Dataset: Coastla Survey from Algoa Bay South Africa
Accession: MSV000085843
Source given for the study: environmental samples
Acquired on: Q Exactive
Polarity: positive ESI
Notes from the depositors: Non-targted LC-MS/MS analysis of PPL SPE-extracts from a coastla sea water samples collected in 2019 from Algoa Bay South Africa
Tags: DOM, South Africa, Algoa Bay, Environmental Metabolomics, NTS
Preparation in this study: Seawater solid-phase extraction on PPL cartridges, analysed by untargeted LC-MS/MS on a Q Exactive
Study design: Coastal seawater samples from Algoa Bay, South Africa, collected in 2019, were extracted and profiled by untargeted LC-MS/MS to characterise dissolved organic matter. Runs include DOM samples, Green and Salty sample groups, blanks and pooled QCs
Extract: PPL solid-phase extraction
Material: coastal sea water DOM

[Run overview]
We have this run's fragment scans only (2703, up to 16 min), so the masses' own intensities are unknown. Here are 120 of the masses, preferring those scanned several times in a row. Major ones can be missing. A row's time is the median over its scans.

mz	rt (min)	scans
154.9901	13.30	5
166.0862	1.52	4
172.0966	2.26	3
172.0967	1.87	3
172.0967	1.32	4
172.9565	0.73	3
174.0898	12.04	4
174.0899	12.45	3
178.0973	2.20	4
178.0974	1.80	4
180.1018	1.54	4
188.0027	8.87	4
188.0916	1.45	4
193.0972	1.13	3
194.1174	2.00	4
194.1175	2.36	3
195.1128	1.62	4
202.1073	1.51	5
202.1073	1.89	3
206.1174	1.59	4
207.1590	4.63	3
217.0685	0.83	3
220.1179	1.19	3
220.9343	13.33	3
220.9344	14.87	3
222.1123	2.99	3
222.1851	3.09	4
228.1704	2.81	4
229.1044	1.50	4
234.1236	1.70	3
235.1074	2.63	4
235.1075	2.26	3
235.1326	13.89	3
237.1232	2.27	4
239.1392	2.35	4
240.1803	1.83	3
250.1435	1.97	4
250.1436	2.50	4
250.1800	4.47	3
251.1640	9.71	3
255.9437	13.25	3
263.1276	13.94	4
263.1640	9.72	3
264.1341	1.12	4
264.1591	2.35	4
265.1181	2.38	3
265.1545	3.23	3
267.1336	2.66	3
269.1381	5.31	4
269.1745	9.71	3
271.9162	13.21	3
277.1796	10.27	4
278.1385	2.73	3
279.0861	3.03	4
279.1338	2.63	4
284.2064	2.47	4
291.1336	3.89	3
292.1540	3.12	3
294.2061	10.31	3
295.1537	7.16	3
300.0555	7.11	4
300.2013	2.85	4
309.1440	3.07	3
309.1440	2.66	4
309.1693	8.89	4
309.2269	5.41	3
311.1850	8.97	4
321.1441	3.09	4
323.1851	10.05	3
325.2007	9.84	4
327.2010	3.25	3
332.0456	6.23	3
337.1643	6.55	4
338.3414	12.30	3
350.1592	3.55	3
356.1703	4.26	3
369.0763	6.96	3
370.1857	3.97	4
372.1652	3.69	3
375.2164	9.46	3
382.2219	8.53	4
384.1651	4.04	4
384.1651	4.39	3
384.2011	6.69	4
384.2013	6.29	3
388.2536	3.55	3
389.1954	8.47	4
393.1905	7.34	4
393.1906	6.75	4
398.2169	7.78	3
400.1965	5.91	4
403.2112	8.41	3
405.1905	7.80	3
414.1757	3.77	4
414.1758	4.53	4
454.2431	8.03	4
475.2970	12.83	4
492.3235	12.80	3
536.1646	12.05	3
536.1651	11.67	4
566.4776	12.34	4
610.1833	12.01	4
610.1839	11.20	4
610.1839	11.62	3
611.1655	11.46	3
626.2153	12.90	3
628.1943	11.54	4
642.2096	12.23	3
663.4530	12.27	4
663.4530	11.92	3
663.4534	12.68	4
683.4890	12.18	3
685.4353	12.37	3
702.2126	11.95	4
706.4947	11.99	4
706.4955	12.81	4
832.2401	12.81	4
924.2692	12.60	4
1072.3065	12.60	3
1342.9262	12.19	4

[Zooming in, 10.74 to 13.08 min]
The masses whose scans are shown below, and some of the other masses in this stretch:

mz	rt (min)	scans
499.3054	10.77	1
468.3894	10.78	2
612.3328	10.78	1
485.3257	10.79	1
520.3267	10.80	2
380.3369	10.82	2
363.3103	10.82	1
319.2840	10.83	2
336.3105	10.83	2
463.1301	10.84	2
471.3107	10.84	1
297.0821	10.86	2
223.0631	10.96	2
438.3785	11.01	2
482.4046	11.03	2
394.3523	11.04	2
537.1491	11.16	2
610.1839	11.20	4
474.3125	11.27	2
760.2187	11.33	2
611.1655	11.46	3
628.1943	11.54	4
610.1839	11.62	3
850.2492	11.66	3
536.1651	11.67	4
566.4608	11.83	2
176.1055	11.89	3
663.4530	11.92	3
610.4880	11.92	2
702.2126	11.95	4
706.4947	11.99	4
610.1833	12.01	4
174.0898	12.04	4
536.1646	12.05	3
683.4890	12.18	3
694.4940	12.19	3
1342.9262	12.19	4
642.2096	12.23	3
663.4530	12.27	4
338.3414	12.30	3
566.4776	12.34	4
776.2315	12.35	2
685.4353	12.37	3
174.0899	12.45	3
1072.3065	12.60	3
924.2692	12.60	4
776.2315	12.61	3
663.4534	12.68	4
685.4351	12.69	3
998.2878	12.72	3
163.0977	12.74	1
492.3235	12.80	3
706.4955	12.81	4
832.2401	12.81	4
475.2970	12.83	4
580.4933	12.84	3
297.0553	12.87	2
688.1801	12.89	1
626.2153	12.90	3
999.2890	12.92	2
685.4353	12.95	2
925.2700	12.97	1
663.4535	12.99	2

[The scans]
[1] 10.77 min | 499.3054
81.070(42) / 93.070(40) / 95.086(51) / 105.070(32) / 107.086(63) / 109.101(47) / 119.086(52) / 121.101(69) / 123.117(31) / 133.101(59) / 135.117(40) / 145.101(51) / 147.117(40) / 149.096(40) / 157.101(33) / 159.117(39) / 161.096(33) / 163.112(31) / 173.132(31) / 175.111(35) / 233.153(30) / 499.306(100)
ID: Ion formula C30H43O6+; adduct and structure open.
Fragment ions:
- m/z 81.070 C6H9+
- m/z 93.070 C7H9+
- m/z 95.086 C7H11+
- m/z 105.070 C8H9+
- m/z 107.086 C8H11+
- m/z 109.101 C8H13+
- m/z 119.086 C9H11+
- m/z 123.117 C9H15+
- m/z 135.117 C10H15+
- m/z 147.117 C11H15+
- m/z 157.101 C12H13+
- m/z 163.112 C11H15O+
- m/z 173.132 C13H17+
- m/z 175.111 C12H15O+
- m/z 233.153 C15H21O2+
- m/z 499.306 precursor

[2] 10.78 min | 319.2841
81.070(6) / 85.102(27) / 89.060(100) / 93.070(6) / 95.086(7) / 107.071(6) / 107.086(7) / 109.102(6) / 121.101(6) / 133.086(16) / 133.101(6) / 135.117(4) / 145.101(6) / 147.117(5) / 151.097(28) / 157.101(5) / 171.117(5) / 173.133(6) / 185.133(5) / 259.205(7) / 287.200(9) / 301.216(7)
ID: Likely Triethylene Glycol Monododecyl Ether, CCCCCCCCCCCCOCCOCCOCCO or a close isomer (C18H38O4, [M+H]+). Likely class: Organooxygen compounds.
Fragment ions:
- m/z 81.070 C6H9+
- m/z 85.102 C6H13+
- m/z 93.070 C7H9+
- m/z 95.086 C7H11+
- m/z 107.071 C4H11O3+
- m/z 107.086 C8H11+
- m/z 109.102 C8H13+
- m/z 135.117 C10H15+
- m/z 147.117 C11H15+
- m/z 151.097 C6H15O4+

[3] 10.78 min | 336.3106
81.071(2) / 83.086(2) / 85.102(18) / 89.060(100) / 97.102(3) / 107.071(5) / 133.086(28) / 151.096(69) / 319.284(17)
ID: Appears at about the same time as scan 2, and the two masses fit one molecule, C18H38O4, as [M+H]+ there and [M+NH4]+ here. Likely Triethylene Glycol Monododecyl Ether, CCCCCCCCCCCCOCCOCCOCCO or a close isomer (C18H38O4, [M+NH4]+). Likely class: Organooxygen compounds.
Fragment ions:
- m/z 85.102 C6H13+
- m/z 107.071 C4H11O3+
- m/z 151.096 C6H15O4+
- m/z 319.284 C18H39O4+ (loss of NH3)

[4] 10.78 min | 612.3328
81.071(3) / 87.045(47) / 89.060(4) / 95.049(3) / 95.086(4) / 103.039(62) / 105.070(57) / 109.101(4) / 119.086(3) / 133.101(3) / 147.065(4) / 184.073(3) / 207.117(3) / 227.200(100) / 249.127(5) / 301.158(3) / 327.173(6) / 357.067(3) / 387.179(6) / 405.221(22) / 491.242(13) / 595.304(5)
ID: Fragments with one fitting formula: 105.070 C8H9+, 103.039 C4H7O3+, 87.045 C4H7O2+. Tentative formulas, best first: C38H46NO6+ 0.17. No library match.

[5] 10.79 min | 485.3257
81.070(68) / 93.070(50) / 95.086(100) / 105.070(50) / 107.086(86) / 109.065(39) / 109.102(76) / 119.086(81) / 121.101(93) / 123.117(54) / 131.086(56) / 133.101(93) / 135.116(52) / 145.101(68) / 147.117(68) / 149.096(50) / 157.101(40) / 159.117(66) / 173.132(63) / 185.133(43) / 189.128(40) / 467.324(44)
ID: Ion formula C30H45O5+; adduct and structure open. Likely class: Prenol lipids.
Fragment ions:
- m/z 81.070 C6H9+
- m/z 93.070 C7H9+
- m/z 95.086 C7H11+
- m/z 105.070 C8H9+
- m/z 107.086 C8H11+
- m/z 109.065 C7H9O+
- m/z 109.102 C8H13+
- m/z 119.086 C9H11+
- m/z 123.117 C9H15+
- m/z 131.086 C10H11+
- m/z 135.116 C10H15+
- m/z 147.117 C11H15+
- m/z 157.101 C12H13+
- m/z 173.132 C13H17+
- m/z 185.133 C14H17+
- m/z 189.128 C13H17O+

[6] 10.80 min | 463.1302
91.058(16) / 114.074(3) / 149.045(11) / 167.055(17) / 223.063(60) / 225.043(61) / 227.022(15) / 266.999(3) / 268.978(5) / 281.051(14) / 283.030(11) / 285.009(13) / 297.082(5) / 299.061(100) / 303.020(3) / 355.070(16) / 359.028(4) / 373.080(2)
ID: [M+H-2H2O]+ of C23H25F3N2O5S; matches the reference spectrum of CC1CN(c2ccc(OC(F)(F)F)cc2)CC(C)N1S(=O)(=O)c1cccc2c1CC(C(=O)O)C2. A positional isomer or stereoisomer could give the same spectrum.
Fragment ions:
- m/z 91.058 C4H11S+
- m/z 281.051 C16H11NO2S+•
- m/z 283.030 C15H9NO3S+•
- m/z 297.082 C20H10FN2+
- m/z 299.061 C16H13NO3S+•
- m/z 303.020 C15H6F3N2S+
- m/z 355.070 C19H10F3N2O2+
- m/z 373.080 C19H12F3N2O3+ (loss of C4H10S)

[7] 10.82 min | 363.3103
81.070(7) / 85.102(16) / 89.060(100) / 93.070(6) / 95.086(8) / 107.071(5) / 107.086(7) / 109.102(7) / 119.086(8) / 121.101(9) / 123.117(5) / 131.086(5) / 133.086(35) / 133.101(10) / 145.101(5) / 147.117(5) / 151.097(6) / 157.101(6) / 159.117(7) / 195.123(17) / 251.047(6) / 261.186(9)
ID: Tentatively 3,6,9,12-Tetraoxatetracosan-1-ol, CCCCCCCCCCCCOCCOCCOCCOCCO or a related isomer (C20H42O5, [M+H]+). Likely class: Organooxygen compounds.
Fragment ions:
- m/z 81.070 C6H9+
- m/z 85.102 C6H13+
- m/z 93.070 C7H9+
- m/z 95.086 C7H11+
- m/z 107.071 C4H11O3+
- m/z 107.086 C8H11+
- m/z 109.102 C8H13+
- m/z 119.086 C9H11+
- m/z 123.117 C9H15+
- m/z 131.086 C10H11+
- m/z 147.117 C11H15+
- m/z 151.097 C6H15O4+
- m/z 195.123 C8H19O5+
Possible structures for C20H42O5 [M+H]+ (probability):
- 3,6,9,12-Tetraoxatetracosan-1-ol, CCCCCCCCCCCCOCCOCCOCCOCCO: 0.29
- 2-[2-[2-[2-(3-methylundecoxy)ethoxy]ethoxy]ethoxy]ethanol, CCCCCCCCC(C)CCOCCOCCOCCOCCO: 0.03
- none of these: 0.68

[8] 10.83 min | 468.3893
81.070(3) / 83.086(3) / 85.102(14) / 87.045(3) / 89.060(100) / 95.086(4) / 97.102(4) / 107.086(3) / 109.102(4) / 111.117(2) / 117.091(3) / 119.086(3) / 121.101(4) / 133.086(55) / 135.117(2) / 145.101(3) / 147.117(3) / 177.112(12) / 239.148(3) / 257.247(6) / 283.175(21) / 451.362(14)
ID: Ion C24H54NO7+, likely [M+NH4]+ of C24H50O7; structure open.
Fragment ions:
- m/z 85.102 C6H13+
- m/z 95.086 C7H11+
- m/z 109.102 C8H13+
- m/z 257.247 C16H33O2+
- m/z 283.175 C12H27O7+
Possible structures for C24H50O7 [M+NH4]+ (probability):
- Hexaethylene glycol monododecyl ether, CCCCCCCCCCCCOCCOCCOCCOCCOCCOCCO: 0.38
- CCCCCCCCCCC(C)OCCOCCOCCOCCOCCOCCO (in silico): 0.05
- none of these: 0.57

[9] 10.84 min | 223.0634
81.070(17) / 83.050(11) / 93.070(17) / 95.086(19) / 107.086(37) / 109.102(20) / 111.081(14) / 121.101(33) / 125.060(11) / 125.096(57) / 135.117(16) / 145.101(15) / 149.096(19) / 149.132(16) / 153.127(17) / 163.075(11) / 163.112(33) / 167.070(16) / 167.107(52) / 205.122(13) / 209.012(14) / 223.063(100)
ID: Fragments with one fitting formula: 125.096 C8H13O+, 111.081 C7H11O+, 107.086 C8H11+, 95.086 C7H11+, 93.070 C7H9+, 81.070 C6H9+. Formula: undetermined. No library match.

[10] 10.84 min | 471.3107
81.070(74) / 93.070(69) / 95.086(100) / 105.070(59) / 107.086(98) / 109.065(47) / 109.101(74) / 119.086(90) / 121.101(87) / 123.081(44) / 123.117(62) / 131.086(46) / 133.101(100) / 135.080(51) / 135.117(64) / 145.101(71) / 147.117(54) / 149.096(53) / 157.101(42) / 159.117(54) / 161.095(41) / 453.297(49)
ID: Best ion formula, uncertain: C29H43O5+.
Fragment ions:
- m/z 81.070 C6H9+
- m/z 93.070 C7H9+
- m/z 95.086 C7H11+
- m/z 105.070 C8H9+
- m/z 107.086 C8H11+
- m/z 109.065 C7H9O+
- m/z 109.101 C8H13+
- m/z 119.086 C9H11+
- m/z 123.117 C9H15+
- m/z 131.086 C10H11+
- m/z 135.117 C10H15+
- m/z 147.117 C11H15+
- m/z 157.101 C12H13+

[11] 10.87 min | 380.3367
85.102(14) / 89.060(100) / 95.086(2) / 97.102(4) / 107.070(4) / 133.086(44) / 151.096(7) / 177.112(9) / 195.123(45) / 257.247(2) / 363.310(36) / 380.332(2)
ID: Comes out with scan 7, and the two masses fit one molecule, C20H42O5, as [M+H]+ there and [M+NH4]+ here. Likely 3,6,9,12-Tetraoxatetracosan-1-ol, CCCCCCCCCCCCOCCOCCOCCOCCO or a close isomer (C20H42O5, [M+NH4]+). Likely class: Organooxygen compounds.
Fragment ions:
- m/z 85.102 C6H13+
- m/z 107.070 C4H11O3+
- m/z 151.096 C6H15O4+
- m/z 195.123 C8H19O5+
- m/z 363.310 C20H43O5+ (loss of NH3)

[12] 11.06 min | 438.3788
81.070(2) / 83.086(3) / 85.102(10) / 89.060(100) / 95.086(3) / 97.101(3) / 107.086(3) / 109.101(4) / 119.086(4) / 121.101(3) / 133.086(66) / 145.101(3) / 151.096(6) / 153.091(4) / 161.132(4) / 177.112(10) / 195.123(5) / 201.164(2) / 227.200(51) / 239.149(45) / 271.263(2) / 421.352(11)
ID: Ion C23H52NO6+, likely [M+NH4]+ of C23H48O6; structure open.
Fragment ions:
- m/z 85.102 C6H13+
- m/z 109.101 C8H13+
- m/z 151.096 C6H15O4+
- m/z 153.091 C9H13O2+
- m/z 161.132 C12H17+
- m/z 195.123 C8H19O5+
- m/z 227.200 C14H27O2+
- m/z 239.149 C10H23O6+
- m/z 421.352 C23H49O6+ (loss of NH3)
Possible structures for C23H48O6 [M+NH4]+ (probability):
- 2-[2-[2-[2-(2-tridecoxyethoxy)ethoxy]ethoxy]ethoxy]ethanol, CCCCCCCCCCCCCOCCOCCOCCOCCOCCO: 0.45
- none of these: 0.55

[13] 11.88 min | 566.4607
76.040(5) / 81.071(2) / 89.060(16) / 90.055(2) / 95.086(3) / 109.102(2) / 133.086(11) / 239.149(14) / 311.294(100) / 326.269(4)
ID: Ion C30H64NO8+, likely [M+NH4]+ of C30H60O8; structure open. Likely class: Fatty Acyls.
Fragment ions:
- m/z 239.149 C10H23O6+
- m/z 311.294 C20H39O2+
Possible structures for C30H60O8 [M+NH4]+ (probability):
- CCCCCCCCCCCCCCCCCC(=O)OCCOCCOCCOCCOCCOCCO: 0.26
- CCCCCCCCCCCCCCCCC(CCOCCOCCOCCOCCOCCO)C(=O)O: 0.05
- none of these: 0.69

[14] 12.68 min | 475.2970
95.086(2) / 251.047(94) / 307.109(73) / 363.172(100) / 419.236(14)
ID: [M+H]+ of C28H43O4P; best candidate, uncertain: bis(2,4-ditert-butylphenyl) hydrogen phosphate, CC(C)(C)c1ccc(OP(=O)(O)Oc2ccc(C(C)(C)C)cc2C(C)(C)C)c(C(C)(C)C)c1. Likely class: Organic phosphoric acids and derivatives.
Fragment ions:
- m/z 251.047 C12H12O4P+
- m/z 307.109 C16H20O4P+
- m/z 363.172 C20H28O4P+
- m/z 419.236 C24H36O4P+ (loss of C4H8)
Possible structures for C28H43O4P [M+H]+ (probability):
- bis(2,4-ditert-butylphenyl) hydrogen phosphate, CC(C)(C)c1ccc(OP(=O)(O)Oc2ccc(C(C)(C)C)cc2C(C)(C)C)c(C(C)(C)C)c1: 0.59
- none of these: 0.41

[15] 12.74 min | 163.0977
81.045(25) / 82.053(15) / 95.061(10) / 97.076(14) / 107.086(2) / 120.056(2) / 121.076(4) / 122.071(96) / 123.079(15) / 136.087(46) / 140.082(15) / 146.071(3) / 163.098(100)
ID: Ion formula C8H11N4+; adduct and structure open.
Fragment ions:
- m/z 81.045 C4H5N2+ (loss of C4H6N2)
- m/z 95.061 C5H7N2+ (loss of C3H4N2)
- m/z 97.076 C5H9N2+ (loss of C3H2N2)
- m/z 121.076 C7H9N2+ (loss of CH2N2)
- m/z 122.071 C6H8N3+ (loss of C2H3N)
- m/z 136.087 C7H10N3+ (loss of HCN)
- m/z 163.098 precursor

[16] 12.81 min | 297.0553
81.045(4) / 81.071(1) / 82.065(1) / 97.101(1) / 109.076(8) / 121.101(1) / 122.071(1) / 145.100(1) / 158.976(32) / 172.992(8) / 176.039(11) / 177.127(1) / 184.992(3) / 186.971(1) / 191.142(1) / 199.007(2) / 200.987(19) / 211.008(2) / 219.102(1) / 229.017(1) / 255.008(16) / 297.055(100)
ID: imazalil, C14H14Cl2N2O, [M+H]+, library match (level 2). SMILES C=CCOC(Cn1ccnc1)c1ccc(Cl)cc1Cl.
Fragment ions:
- m/z 81.045 C4H5N2+
- m/z 82.065 C5H8N+
- m/z 109.076 C6H9N2+
- m/z 158.976 C7H5Cl2+
- m/z 172.992 C8H7Cl2+
- m/z 176.039 C11H9Cl+•
- m/z 184.992 C9H7Cl2+
- m/z 186.971 C8H5Cl2O+
- m/z 199.007 C10H9Cl2+ (loss of C4H6N2O)
- m/z 200.987 C9H7Cl2O+ (loss of C5H8N2)
- m/z 211.008 C11H9Cl2+ (loss of C3H6N2O)
- m/z 255.008 C11H9Cl2N2O+ (loss of C3H6)
- m/z 297.055 precursor

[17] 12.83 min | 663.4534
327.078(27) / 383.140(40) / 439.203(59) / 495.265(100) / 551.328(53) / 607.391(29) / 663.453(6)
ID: [M+H]+, C42H63O4P, CC(C)(C)c1ccc(OP(=O)(Oc2ccc(C(C)(C)C)cc2C(C)(C)C)Oc2ccc(C(C)(C)C)cc2C(C)(C)C)c(C(C)(C)C)c1, Tris(2,4-di-tert-butylphenyl)phosphate [level 2]. Belongs to Organic phosphoric acids and derivatives.
Fragment ions:
- m/z 383.140 C22H24O4P+
- m/z 439.203 C26H32O4P+
- m/z 495.265 C30H40O4P+
- m/z 551.328 C34H48O4P+
- m/z 607.391 C38H56O4P+ (loss of C4H8)
- m/z 663.453 precursor

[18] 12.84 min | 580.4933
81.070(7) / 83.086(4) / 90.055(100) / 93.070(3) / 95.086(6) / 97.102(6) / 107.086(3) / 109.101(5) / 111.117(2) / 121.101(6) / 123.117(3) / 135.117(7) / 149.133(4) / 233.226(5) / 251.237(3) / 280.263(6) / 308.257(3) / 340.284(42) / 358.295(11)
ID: Ion formula C35H66NO5+; adduct and structure open. Likely class: Carboxylic acids and derivatives.
Fragment ions:
- m/z 81.070 C6H9+
- m/z 83.086 C6H11+
- m/z 90.055 C3H8NO2+
- m/z 95.086 C7H11+
- m/z 97.102 C7H13+
- m/z 109.101 C8H13+
- m/z 135.117 C10H15+
- m/z 233.226 C17H29+
- m/z 280.263 C18H34NO+
- m/z 340.284 C20H38NO3+
- m/z 358.295 C20H40NO4+

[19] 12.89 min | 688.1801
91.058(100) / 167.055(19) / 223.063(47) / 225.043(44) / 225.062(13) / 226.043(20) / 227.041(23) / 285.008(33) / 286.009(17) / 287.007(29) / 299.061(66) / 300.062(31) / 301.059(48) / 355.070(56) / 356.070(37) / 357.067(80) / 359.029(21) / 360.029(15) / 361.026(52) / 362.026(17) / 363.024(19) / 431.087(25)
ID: Reads as siloxane background ion.

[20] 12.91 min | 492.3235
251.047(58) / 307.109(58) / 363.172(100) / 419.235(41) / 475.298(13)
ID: This mass peaks at the same time as that of scan 14, and together they fit one molecule, C28H43O4P, as [M+H]+ there and [M+NH4]+ here. [M+NH4]+ of C28H43O4P; best candidate, uncertain: bis(2,4-ditert-butylphenyl) hydrogen phosphate, CC(C)(C)c1ccc(OP(=O)(O)Oc2ccc(C(C)(C)C)cc2C(C)(C)C)c(C(C)(C)C)c1.
Fragment ions:
- m/z 251.047 C12H12O4P+
- m/z 307.109 C16H20O4P+
- m/z 363.172 C20H28O4P+
- m/z 419.235 C24H36O4P+ (loss of C4H11N)
- m/z 475.298 C28H44O4P+ (loss of NH3)
Possible structures for C28H43O4P [M+NH4]+ (probability):
- bis(2,4-ditert-butylphenyl) hydrogen phosphate, CC(C)(C)c1ccc(OP(=O)(O)Oc2ccc(C(C)(C)C)cc2C(C)(C)C)c(C(C)(C)C)c1: 0.64
- bis(2,6-ditert-butylphenyl) hydrogen phosphate, CC(C)(C)c1cccc(C(C)(C)C)c1OP(=O)(O)Oc1c(C(C)(C)C)cccc1C(C)(C)C: 0.04
- bis(3,5-ditert-butylphenyl) hydrogen phosphate, CC(C)(C)c1cc(OP(=O)(O)Oc2cc(C(C)(C)C)cc(C(C)(C)C)c2)cc(C(C)(C)C)c1: 0.03
- none of these: 0.29

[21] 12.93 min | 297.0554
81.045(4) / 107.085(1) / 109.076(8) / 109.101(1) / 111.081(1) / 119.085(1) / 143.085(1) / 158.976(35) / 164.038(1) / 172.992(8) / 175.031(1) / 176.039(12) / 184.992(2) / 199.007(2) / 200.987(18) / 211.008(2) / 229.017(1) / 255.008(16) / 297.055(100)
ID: Neutral formula C14H14Cl2N2O ([M+H]+); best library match imazalil, SMILES C=CCOC(Cn1ccnc1)c1ccc(Cl)cc1Cl.
Fragment ions:
- m/z 81.045 C4H5N2+
- m/z 109.076 C6H9N2+
- m/z 158.976 C7H5Cl2+
- m/z 172.992 C8H7Cl2+
- m/z 176.039 C11H9Cl+•
- m/z 184.992 C9H7Cl2+
- m/z 199.007 C10H9Cl2+ (loss of C4H6N2O)
- m/z 200.987 C9H7Cl2O+ (loss of C5H8N2)
- m/z 211.008 C11H9Cl2+ (loss of C3H6N2O)
- m/z 255.008 C11H9Cl2N2O+ (loss of C3H6)
- m/z 297.055 precursor

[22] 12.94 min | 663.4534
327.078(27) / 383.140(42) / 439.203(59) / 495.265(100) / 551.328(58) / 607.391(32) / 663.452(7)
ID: Neutral formula C42H63O4P ([M+H]+); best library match Tris(2,4-di-tert-butylphenyl)phosphate, SMILES CC(C)(C)c1ccc(OP(=O)(Oc2ccc(C(C)(C)C)cc2C(C)(C)C)Oc2ccc(C(C)(C)C)cc2C(C)(C)C)c(C(C)(C)C)c1.
Fragment ions:
- m/z 383.140 C22H24O4P+
- m/z 439.203 C26H32O4P+
- m/z 495.265 C30H40O4P+
- m/z 551.328 C34H48O4P+
- m/z 607.391 C38H56O4P+ (loss of C4H8)
- m/z 663.452 precursor

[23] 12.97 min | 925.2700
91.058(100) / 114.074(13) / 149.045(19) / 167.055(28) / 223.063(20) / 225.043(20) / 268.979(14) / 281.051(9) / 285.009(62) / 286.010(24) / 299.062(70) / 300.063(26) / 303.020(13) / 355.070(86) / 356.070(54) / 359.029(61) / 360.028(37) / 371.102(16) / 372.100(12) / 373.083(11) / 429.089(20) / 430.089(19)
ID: Reads as siloxane background ion.

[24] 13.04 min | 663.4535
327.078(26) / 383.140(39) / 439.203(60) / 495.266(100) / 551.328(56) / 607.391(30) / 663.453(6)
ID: Putatively Tris(2,4-di-tert-butylphenyl)phosphate (C42H63O4P, [M+H]+): CC(C)(C)c1ccc(OP(=O)(Oc2ccc(C(C)(C)C)cc2C(C)(C)C)Oc2ccc(C(C)(C)C)cc2C(C)(C)C)c(C(C)(C)C)c1. Class: Organic acids and derivatives / Organic phosphoric acids and derivatives.
Fragment ions:
- m/z 383.140 C22H24O4P+
- m/z 439.203 C26H32O4P+
- m/z 495.266 C30H40O4P+
- m/z 551.328 C34H48O4P+
- m/z 607.391 C38H56O4P+ (loss of C4H8)
- m/z 663.453 precursor

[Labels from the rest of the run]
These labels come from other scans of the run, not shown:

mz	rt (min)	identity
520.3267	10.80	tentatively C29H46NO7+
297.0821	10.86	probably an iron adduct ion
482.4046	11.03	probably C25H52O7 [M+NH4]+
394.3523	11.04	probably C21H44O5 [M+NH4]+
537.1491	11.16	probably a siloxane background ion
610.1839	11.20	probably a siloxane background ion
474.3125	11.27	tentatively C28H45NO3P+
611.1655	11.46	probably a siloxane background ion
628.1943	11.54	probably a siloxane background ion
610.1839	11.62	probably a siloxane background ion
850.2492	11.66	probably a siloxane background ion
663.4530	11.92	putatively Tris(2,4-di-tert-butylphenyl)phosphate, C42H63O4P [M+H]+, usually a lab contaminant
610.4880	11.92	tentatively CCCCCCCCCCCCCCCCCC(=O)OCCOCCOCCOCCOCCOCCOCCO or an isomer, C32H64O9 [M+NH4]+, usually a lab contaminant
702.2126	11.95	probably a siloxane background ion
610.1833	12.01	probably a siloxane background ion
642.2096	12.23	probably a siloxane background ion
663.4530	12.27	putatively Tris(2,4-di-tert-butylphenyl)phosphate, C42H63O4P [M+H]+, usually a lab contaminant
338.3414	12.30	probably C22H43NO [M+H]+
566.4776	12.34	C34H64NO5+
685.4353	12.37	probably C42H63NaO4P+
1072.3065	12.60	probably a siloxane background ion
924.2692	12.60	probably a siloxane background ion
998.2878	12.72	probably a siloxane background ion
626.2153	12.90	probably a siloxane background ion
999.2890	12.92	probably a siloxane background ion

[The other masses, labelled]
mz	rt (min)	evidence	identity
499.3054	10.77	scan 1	C30H43O6+
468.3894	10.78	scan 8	probably C24H50O7 [M+NH4]+, in a PEG-type series, so probably a contaminant
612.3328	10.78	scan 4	unknown
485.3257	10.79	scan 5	C30H45O5+
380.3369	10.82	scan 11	likely 3,6,9,12-Tetraoxatetracosan-1-ol or an isomer, C20H42O5 [M+NH4]+, usually a lab contaminant
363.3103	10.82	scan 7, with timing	probably [M+H]+ of the molecule that gives 380.3369 (likely 3,6,9,12-Tetraoxatetracosan-1-ol or an isomer), usually a lab contaminant
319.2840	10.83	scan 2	likely Triethylene Glycol Monododecyl Ether or an isomer, C18H38O4 [M+H]+, usually a lab contaminant
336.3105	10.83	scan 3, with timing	probably [M+NH4]+ of the molecule that gives 319.2840 (likely Triethylene Glycol Monododecyl Ether or an isomer), usually a lab contaminant
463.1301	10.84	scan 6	putatively CC1CN(c2ccc(OC(F)(F)F)cc2)CC(C)N1S(=O)(=O)c1cccc2c1CC(C(=O)O)C2, C23H25F3N2O5S [M+H-2H2O]+
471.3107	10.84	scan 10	tentatively C29H43O5+
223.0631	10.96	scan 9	unknown
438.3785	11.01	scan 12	probably C23H48O6 [M+NH4]+
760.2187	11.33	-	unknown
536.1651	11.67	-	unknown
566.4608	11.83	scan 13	probably C30H60O8 [M+NH4]+
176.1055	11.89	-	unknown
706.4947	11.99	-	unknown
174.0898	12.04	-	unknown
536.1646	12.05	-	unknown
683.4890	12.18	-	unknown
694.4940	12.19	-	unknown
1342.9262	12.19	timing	probably [2M+NH4]+ of the molecule that gives 663.4530 (putatively Tris(2,4-di-tert-butylphenyl)phosphate), usually a lab contaminant
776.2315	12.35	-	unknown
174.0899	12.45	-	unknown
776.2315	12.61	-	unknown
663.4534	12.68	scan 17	putatively Tris(2,4-di-tert-butylphenyl)phosphate, C42H63O4P [M+H]+, usually a lab contaminant
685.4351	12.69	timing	probably [M+Na]+ of the molecule that gives 663.4534 (putatively Tris(2,4-di-tert-butylphenyl)phosphate), usually a lab contaminant
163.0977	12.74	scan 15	C8H11N4+
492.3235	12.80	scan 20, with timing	probably [M+NH4]+ of the molecule that gives 475.2970 (C28H43O4P), usually a lab contaminant
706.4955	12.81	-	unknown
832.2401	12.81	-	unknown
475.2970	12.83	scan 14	tentatively bis(2,4-ditert-butylphenyl) hydrogen phosphate, C28H43O4P [M+H]+, usually a lab contaminant
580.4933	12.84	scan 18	C35H66NO5+
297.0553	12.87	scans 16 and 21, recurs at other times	putatively imazalil, C14H14Cl2N2O [M+H]+ (perhaps background, or a peak's tail)
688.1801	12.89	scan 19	probably a siloxane background ion
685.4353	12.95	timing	probably [M+Na]+ of the molecule that gives 663.4535 (putatively Tris(2,4-di-tert-butylphenyl)phosphate), usually a lab contaminant
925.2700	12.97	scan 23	probably a siloxane background ion
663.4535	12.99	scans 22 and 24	putatively Tris(2,4-di-tert-butylphenyl)phosphate, C42H63O4P [M+H]+, usually a lab contaminant

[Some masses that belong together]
- At 10.82 min, 2 masses probably come from one molecule, likely 3,6,9,12-Tetraoxatetracosan-1-ol or an isomer (C20H42O5), usually a lab contaminant: 380.3369 [M+NH4]+ and 363.3103 [M+H]+.
- At 10.83 min, 2 masses probably come from one molecule, likely Triethylene Glycol Monododecyl Ether or an isomer (C18H38O4), usually a lab contaminant: 319.2840 [M+H]+ and 336.3105 [M+NH4]+.
- At 12.27 min, 2 masses probably come from one molecule, putatively Tris(2,4-di-tert-butylphenyl)phosphate (C42H63O4P), usually a lab contaminant: 663.4530 [M+H]+ and 1342.9262 [2M+NH4]+.
- At 12.68 min, 2 masses probably come from one molecule, putatively Tris(2,4-di-tert-butylphenyl)phosphate (C42H63O4P), usually a lab contaminant: 663.4534 [M+H]+ and 685.4351 [M+Na]+.
- At 12.83 min, 2 masses probably come from one molecule, tentatively bis(2,4-ditert-butylphenyl) hydrogen phosphate (C28H43O4P), usually a lab contaminant: 475.2970 [M+H]+ and 492.3235 [M+NH4]+.
- At 12.99 min, 2 masses probably come from one molecule, putatively Tris(2,4-di-tert-butylphenyl)phosphate (C42H63O4P), usually a lab contaminant: 663.4535 [M+H]+ and 685.4353 [M+Na]+.